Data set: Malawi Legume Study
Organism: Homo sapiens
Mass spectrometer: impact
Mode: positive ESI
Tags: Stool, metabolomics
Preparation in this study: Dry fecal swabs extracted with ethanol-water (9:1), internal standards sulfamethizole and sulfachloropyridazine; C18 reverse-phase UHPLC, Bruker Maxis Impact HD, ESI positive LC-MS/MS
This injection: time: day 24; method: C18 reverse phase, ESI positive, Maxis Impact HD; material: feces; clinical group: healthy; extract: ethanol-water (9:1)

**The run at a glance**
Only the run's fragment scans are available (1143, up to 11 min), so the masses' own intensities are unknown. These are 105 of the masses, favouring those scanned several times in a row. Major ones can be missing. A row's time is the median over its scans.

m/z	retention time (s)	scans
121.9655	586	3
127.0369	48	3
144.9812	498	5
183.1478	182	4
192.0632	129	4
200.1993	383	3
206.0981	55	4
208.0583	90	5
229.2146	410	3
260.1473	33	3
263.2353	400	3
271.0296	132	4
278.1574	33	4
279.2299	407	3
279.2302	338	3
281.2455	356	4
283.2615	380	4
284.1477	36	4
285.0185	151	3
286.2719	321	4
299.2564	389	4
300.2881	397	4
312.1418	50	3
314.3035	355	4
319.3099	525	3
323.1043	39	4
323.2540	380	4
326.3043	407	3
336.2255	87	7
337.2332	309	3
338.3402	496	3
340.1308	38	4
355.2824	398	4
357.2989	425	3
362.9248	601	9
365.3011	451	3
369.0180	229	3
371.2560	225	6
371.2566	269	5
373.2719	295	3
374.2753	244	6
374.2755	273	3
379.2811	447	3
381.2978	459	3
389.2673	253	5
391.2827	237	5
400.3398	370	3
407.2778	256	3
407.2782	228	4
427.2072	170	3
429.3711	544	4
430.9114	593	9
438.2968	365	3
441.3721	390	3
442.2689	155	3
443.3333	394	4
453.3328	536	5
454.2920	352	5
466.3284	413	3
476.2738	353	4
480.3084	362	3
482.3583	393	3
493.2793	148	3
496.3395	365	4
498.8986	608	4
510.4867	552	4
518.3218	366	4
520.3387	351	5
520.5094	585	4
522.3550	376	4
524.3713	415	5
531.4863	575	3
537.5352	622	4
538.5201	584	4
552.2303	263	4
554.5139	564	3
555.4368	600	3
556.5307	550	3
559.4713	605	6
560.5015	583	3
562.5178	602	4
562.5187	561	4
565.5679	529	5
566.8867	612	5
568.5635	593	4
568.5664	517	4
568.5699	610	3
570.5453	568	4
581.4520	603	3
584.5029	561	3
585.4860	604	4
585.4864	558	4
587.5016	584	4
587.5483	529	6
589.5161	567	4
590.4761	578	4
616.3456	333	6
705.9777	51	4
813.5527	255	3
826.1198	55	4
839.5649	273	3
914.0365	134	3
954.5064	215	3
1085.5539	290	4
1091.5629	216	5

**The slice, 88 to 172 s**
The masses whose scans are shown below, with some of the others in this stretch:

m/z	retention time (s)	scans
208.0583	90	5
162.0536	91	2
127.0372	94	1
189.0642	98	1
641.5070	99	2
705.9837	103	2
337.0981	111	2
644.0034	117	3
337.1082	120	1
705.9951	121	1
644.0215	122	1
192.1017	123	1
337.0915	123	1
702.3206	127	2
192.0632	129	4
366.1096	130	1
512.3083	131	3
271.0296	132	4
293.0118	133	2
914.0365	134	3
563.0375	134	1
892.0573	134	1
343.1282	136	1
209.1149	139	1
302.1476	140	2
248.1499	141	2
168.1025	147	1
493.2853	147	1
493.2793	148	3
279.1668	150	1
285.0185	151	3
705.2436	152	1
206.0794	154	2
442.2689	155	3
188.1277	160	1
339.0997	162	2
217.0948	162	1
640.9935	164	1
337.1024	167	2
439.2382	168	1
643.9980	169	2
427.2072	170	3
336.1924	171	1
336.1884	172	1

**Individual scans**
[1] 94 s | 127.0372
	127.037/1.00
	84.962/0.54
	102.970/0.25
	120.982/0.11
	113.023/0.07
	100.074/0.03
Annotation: Likely inorganic or metal-containing ion. Estimated probability 0.80.

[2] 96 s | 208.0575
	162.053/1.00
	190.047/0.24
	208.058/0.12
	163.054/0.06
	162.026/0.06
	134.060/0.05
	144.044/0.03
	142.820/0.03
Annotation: Best ion formula, uncertain: C10H10NO4+. A better scan would help confirm this.

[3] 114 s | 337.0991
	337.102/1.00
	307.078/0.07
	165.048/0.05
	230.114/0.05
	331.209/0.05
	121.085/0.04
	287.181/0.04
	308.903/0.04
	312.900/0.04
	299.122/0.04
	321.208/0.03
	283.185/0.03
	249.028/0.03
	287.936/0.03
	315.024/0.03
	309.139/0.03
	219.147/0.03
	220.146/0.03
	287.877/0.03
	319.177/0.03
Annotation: The ion is C18H18NaO5+. This ion alone may not settle the call.

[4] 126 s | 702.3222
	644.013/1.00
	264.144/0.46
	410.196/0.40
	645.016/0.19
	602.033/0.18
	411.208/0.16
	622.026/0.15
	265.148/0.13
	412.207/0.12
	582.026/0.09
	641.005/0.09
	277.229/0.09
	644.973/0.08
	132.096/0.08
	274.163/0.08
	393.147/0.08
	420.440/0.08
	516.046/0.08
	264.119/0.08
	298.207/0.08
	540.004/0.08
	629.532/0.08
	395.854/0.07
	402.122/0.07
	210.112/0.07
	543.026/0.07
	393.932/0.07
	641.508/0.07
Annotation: Best ion formula, uncertain: C40H48NO10+. This ion alone may not settle the call. Much of the strong signal is not assigned to this ion.

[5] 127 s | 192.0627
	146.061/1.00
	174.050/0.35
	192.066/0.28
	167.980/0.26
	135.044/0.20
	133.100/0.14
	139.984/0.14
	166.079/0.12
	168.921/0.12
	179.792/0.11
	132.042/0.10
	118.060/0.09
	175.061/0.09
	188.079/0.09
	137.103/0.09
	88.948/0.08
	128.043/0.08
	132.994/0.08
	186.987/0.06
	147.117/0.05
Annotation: The ion is C10H10NO3+. A better scan would help confirm this.

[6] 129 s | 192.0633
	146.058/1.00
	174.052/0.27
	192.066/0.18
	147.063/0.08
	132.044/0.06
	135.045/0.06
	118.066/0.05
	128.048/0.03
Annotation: Likely (2-oxo-2,3-dihydro-1H-indol-3-yl)acetic acid, O=C(O)CC1C(O)=Nc2ccccc21 (C10H9NO3, [M+H]+). Estimated probability 0.78. Class: Indoles and derivatives.
Fragment ions:
  118.066 C8H8N+
  132.044 C8H6NO+ (piece *C1C(O)=Nc2ccccc21)
  135.045 C8H7O2+
  146.058 C9H8NO+
  192.066 C10H10NO3+ (precursor)
Possible structures for C10H9NO3 [M+H]+ (probability):
  (2-oxo-2,3-dihydro-1H-indol-3-yl)acetic acid, O=C(O)CC1C(O)=Nc2ccccc21 (0.78)
  4-hydroxy-1,2-dihydroquinoline-2-carboxylic acid, O=C(O)C1C=C(O)c2ccccc2N1 (0.03)
  none of these (0.19)

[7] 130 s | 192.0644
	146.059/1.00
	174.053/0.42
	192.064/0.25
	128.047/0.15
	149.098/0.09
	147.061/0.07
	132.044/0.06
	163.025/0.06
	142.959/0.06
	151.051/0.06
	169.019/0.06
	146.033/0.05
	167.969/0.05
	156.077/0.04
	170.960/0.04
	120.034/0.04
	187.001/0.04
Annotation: [M+H]+ of C10H9NO3; best candidate, uncertain: (2-oxo-2,3-dihydro-1H-indol-3-yl)acetic acid, O=C(O)CC1C(O)=Nc2ccccc21. A better scan would help confirm this. Estimated probability 0.57.
Fragment ions:
  132.044 C8H6NO+
  146.059 C9H8NO+
  192.064 C10H10NO3+ (precursor)
Possible structures for C10H9NO3 [M+H]+ (probability):
  (2-oxo-2,3-dihydro-1H-indol-3-yl)acetic acid, O=C(O)CC1C(O)=Nc2ccccc21 (0.57)
  5-hydroxyindole-3-acetic acid, O=C(O)Cc1c[nH]c2ccc(O)cc12 (0.04)
  none of these (0.39)

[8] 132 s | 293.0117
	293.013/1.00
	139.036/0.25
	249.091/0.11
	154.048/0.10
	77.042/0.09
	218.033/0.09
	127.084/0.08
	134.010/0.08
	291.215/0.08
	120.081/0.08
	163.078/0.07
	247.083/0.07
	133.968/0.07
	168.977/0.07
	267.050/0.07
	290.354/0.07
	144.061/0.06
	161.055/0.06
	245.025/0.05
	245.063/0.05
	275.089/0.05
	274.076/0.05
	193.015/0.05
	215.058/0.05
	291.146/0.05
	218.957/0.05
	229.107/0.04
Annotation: Best ion formula, uncertain: C9H10N4NaO2S2+. A better scan would help confirm this.

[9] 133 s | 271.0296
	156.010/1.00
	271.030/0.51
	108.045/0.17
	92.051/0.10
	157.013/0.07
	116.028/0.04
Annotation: [M+H]+, C9H10N4O2S2, Cc1nnc(NS(=O)(=O)c2ccc(N)cc2)s1, sulfamethizole [level 2]. Class: Benzenoids / Benzene and substituted derivatives.
Fragment ions:
  92.051 C6H6N+ (piece *c1ccc(N)cc1)
  108.045 C6H6NO+
  116.028 C3H6N3S+
  271.030 C9H11N4O2S2+ (precursor)

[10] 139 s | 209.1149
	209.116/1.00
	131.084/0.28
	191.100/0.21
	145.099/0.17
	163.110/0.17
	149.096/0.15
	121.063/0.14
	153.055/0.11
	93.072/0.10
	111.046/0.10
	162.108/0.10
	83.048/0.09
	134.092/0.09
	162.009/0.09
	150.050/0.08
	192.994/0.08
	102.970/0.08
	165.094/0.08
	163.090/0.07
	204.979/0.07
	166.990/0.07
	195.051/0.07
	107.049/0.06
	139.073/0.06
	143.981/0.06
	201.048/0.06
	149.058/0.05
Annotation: The ion is C12H17O3+. A better scan would help confirm this.

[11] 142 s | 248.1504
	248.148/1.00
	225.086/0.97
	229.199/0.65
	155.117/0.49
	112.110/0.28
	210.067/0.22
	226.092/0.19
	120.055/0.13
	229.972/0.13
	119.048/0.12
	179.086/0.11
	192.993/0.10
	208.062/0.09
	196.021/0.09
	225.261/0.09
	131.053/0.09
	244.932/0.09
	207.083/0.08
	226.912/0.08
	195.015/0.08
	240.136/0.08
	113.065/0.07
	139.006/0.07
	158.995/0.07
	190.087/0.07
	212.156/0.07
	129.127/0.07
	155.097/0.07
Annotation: Best ion formula, uncertain: C11H22NO5+. A better scan would help confirm this. Much of the strong signal is not assigned to this ion.

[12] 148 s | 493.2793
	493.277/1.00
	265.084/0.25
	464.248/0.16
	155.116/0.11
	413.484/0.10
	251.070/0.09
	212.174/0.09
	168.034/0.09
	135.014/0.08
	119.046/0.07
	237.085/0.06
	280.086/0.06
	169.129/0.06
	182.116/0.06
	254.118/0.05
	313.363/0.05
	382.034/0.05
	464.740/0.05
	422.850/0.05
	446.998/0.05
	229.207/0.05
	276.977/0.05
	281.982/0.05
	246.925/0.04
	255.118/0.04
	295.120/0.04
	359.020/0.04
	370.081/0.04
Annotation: The ion is C28H37N4O4+. A better scan would help confirm this.

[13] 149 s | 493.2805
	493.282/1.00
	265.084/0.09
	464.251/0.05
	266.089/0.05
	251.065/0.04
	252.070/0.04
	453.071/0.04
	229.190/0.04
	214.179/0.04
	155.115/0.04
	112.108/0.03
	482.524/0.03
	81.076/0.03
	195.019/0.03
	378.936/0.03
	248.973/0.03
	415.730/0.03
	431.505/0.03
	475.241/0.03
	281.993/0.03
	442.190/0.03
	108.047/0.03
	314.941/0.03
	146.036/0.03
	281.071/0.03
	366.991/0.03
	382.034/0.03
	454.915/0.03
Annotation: The ion is C28H37N4O4+. A better scan would help confirm this.

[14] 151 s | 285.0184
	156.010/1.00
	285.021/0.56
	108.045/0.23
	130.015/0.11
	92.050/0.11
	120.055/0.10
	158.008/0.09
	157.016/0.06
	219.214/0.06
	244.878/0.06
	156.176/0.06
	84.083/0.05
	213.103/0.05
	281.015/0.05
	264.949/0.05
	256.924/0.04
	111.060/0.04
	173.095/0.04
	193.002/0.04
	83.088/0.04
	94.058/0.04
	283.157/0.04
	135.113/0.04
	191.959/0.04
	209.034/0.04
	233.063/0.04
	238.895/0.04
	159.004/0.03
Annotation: Likely Sulfachloropyridazine, Nc1ccc(S(=O)(=O)Nc2ccc(Cl)nn2)cc1 (C10H9ClN4O2S, [M+H]+). Estimated probability 0.75. Class: Benzene and substituted derivatives.
Fragment ions:
  92.050 C6H6N+ (piece *c1ccc(N)cc1)
  108.045 C6H6NO+
  120.055 C6H6N3+
  130.015 C4H5ClN3+ (piece *Nc1ccc(Cl)nn1)
  285.021 C10H10ClN4O2S+ (precursor)
Possible structures for C10H9ClN4O2S [M+H]+ (probability):
  Sulfachloropyridazine, Nc1ccc(S(=O)(=O)Nc2ccc(Cl)nn2)cc1 (0.75)
  Sulfaclozine, Nc1ccc(S(=O)(=O)Nc2cncc(Cl)n2)cc1 (0.05)
  none of these (0.20)

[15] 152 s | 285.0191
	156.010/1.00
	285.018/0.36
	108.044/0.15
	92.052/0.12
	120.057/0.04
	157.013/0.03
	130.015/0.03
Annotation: Likely Sulfachloropyridazine, Nc1ccc(S(=O)(=O)Nc2ccc(Cl)nn2)cc1 (C10H9ClN4O2S, [M+H]+). Estimated probability 0.87. Class: Benzene and substituted derivatives.
Fragment ions:
  108.044 C6H6NO+
  285.018 C10H10ClN4O2S+ (precursor)
Possible structures for C10H9ClN4O2S [M+H]+ (probability):
  Sulfachloropyridazine, Nc1ccc(S(=O)(=O)Nc2ccc(Cl)nn2)cc1 (0.87)
  Sulfaclozine, Nc1ccc(S(=O)(=O)Nc2cncc(Cl)n2)cc1 (0.04)
  none of these (0.09)

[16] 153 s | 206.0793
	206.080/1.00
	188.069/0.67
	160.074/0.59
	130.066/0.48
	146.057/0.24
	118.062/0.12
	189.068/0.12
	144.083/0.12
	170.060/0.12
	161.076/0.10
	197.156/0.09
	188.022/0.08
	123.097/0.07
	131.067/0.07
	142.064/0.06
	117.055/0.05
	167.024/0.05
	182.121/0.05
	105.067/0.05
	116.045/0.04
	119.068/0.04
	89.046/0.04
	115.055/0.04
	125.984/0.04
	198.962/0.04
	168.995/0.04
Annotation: The ion is C11H12NO3+. A better scan would help confirm this.

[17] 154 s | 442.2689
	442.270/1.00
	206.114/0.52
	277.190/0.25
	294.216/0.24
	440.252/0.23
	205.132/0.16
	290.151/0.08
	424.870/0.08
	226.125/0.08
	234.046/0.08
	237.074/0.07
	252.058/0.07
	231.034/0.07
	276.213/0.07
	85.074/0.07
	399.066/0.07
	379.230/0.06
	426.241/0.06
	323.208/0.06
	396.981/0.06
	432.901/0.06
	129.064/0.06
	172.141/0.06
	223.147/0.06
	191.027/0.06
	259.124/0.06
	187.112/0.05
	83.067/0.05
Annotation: Best ion formula, uncertain: C25H36N3O4+. A better scan would help confirm this. Estimated probability 0.79.
Fragment ions:
  129.064 C5H9N2O2+
  187.112 C13H15O+
  206.114 C7H16N3O4+
  223.147 C17H19+
  226.125 C15H16NO+
  277.190 C16H25N2O2+
  290.151 C15H20N3O3+
  294.216 C16H28N3O2+
  426.241 C24H32N3O4+
  442.270 C25H36N3O4+ (precursor)

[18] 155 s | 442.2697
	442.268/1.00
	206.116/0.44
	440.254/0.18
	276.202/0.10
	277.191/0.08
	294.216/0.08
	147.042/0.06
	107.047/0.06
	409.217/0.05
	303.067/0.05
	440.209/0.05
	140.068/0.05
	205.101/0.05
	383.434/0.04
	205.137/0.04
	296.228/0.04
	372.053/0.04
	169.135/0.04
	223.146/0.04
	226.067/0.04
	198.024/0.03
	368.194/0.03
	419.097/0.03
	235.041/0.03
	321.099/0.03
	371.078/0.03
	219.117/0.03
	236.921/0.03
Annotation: Best ion formula, uncertain: C25H36N3O4+. A better scan would help confirm this. Estimated probability 0.79.
Fragment ions:
  169.135 C9H17N2O+
  205.101 C16H13+
  219.117 C17H15+
  277.191 C16H25N2O2+
  294.216 C16H28N3O2+
  368.194 C21H26N3O3+
  442.268 C25H36N3O4+ (precursor)

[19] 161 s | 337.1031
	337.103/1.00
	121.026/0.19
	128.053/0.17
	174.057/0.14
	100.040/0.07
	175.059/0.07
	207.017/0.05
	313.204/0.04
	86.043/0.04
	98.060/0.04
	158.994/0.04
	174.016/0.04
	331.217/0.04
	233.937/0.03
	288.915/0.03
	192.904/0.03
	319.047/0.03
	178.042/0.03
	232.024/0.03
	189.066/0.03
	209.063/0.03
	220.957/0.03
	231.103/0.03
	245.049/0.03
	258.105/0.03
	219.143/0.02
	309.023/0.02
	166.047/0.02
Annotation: The ion is C18H18NaO5+. This ion alone may not settle the call.

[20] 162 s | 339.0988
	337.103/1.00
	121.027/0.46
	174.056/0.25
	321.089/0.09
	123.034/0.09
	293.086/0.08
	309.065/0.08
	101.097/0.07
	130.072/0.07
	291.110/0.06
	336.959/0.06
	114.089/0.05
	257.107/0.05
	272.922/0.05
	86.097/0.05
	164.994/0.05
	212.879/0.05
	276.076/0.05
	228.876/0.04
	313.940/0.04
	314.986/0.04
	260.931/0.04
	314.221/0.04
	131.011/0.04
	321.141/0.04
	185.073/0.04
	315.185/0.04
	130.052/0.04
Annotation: The ion is C15H19N2O5S+. A better scan would help confirm this.

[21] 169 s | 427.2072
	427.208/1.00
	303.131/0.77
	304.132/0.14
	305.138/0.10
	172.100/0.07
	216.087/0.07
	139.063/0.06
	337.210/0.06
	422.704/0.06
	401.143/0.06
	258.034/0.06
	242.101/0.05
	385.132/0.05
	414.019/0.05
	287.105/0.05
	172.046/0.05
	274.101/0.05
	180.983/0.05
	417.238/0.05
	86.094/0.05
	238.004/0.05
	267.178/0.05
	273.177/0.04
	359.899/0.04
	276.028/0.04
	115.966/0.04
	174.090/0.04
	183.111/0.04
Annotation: No confident formula. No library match.

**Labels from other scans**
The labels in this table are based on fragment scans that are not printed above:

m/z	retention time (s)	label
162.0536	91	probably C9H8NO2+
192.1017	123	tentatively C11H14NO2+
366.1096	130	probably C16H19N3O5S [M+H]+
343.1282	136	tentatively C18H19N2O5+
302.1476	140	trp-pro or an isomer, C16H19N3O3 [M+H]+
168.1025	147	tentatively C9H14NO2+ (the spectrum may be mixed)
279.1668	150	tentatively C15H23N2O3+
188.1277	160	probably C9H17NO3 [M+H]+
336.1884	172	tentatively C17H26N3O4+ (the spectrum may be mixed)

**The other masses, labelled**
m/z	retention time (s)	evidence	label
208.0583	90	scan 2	tentatively C10H10NO4+
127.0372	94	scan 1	probably an inorganic or metal-containing ion
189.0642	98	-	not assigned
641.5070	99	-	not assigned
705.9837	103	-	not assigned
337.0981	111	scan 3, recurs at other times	probably C18H18NaO5+ (perhaps background, or a peak's tail)
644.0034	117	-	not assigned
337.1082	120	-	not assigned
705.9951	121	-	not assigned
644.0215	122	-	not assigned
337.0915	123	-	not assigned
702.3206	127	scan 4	tentatively C40H48NO10+ (the spectrum may be mixed)
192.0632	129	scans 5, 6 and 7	likely (2-oxo-2,3-dihydro-1H-indol-3-yl)acetic acid, C10H9NO3 [M+H]+
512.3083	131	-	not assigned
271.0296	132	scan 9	putatively sulfamethizole, C9H10N4O2S2 [M+H]+, often an added standard
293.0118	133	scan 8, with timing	probably [M+Na]+ of the molecule that gives 271.0296 (putatively sulfamethizole), often an added standard
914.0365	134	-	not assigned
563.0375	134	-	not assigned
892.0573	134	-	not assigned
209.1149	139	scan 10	probably C12H17O3+
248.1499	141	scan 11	tentatively C11H22NO5+ (the spectrum may be mixed)
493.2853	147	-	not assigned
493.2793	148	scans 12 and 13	probably C28H37N4O4+
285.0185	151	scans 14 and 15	likely Sulfachloropyridazine, C10H9ClN4O2S [M+H]+, often an added standard
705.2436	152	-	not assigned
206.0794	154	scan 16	probably C11H12NO3+
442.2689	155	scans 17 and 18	tentatively C25H36N3O4+
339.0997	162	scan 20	probably C15H19N2O5S+
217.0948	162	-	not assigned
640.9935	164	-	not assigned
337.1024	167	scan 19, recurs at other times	probably C18H18NaO5+ (perhaps background, or a peak's tail)
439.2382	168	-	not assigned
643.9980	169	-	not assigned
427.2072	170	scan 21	not assigned
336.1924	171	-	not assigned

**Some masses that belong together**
- At 132 s, 2 masses probably come from one molecule, putatively sulfamethizole (C9H10N4O2S2), often an added standard: 271.0296 [M+H]+ and 293.0118 [M+Na]+.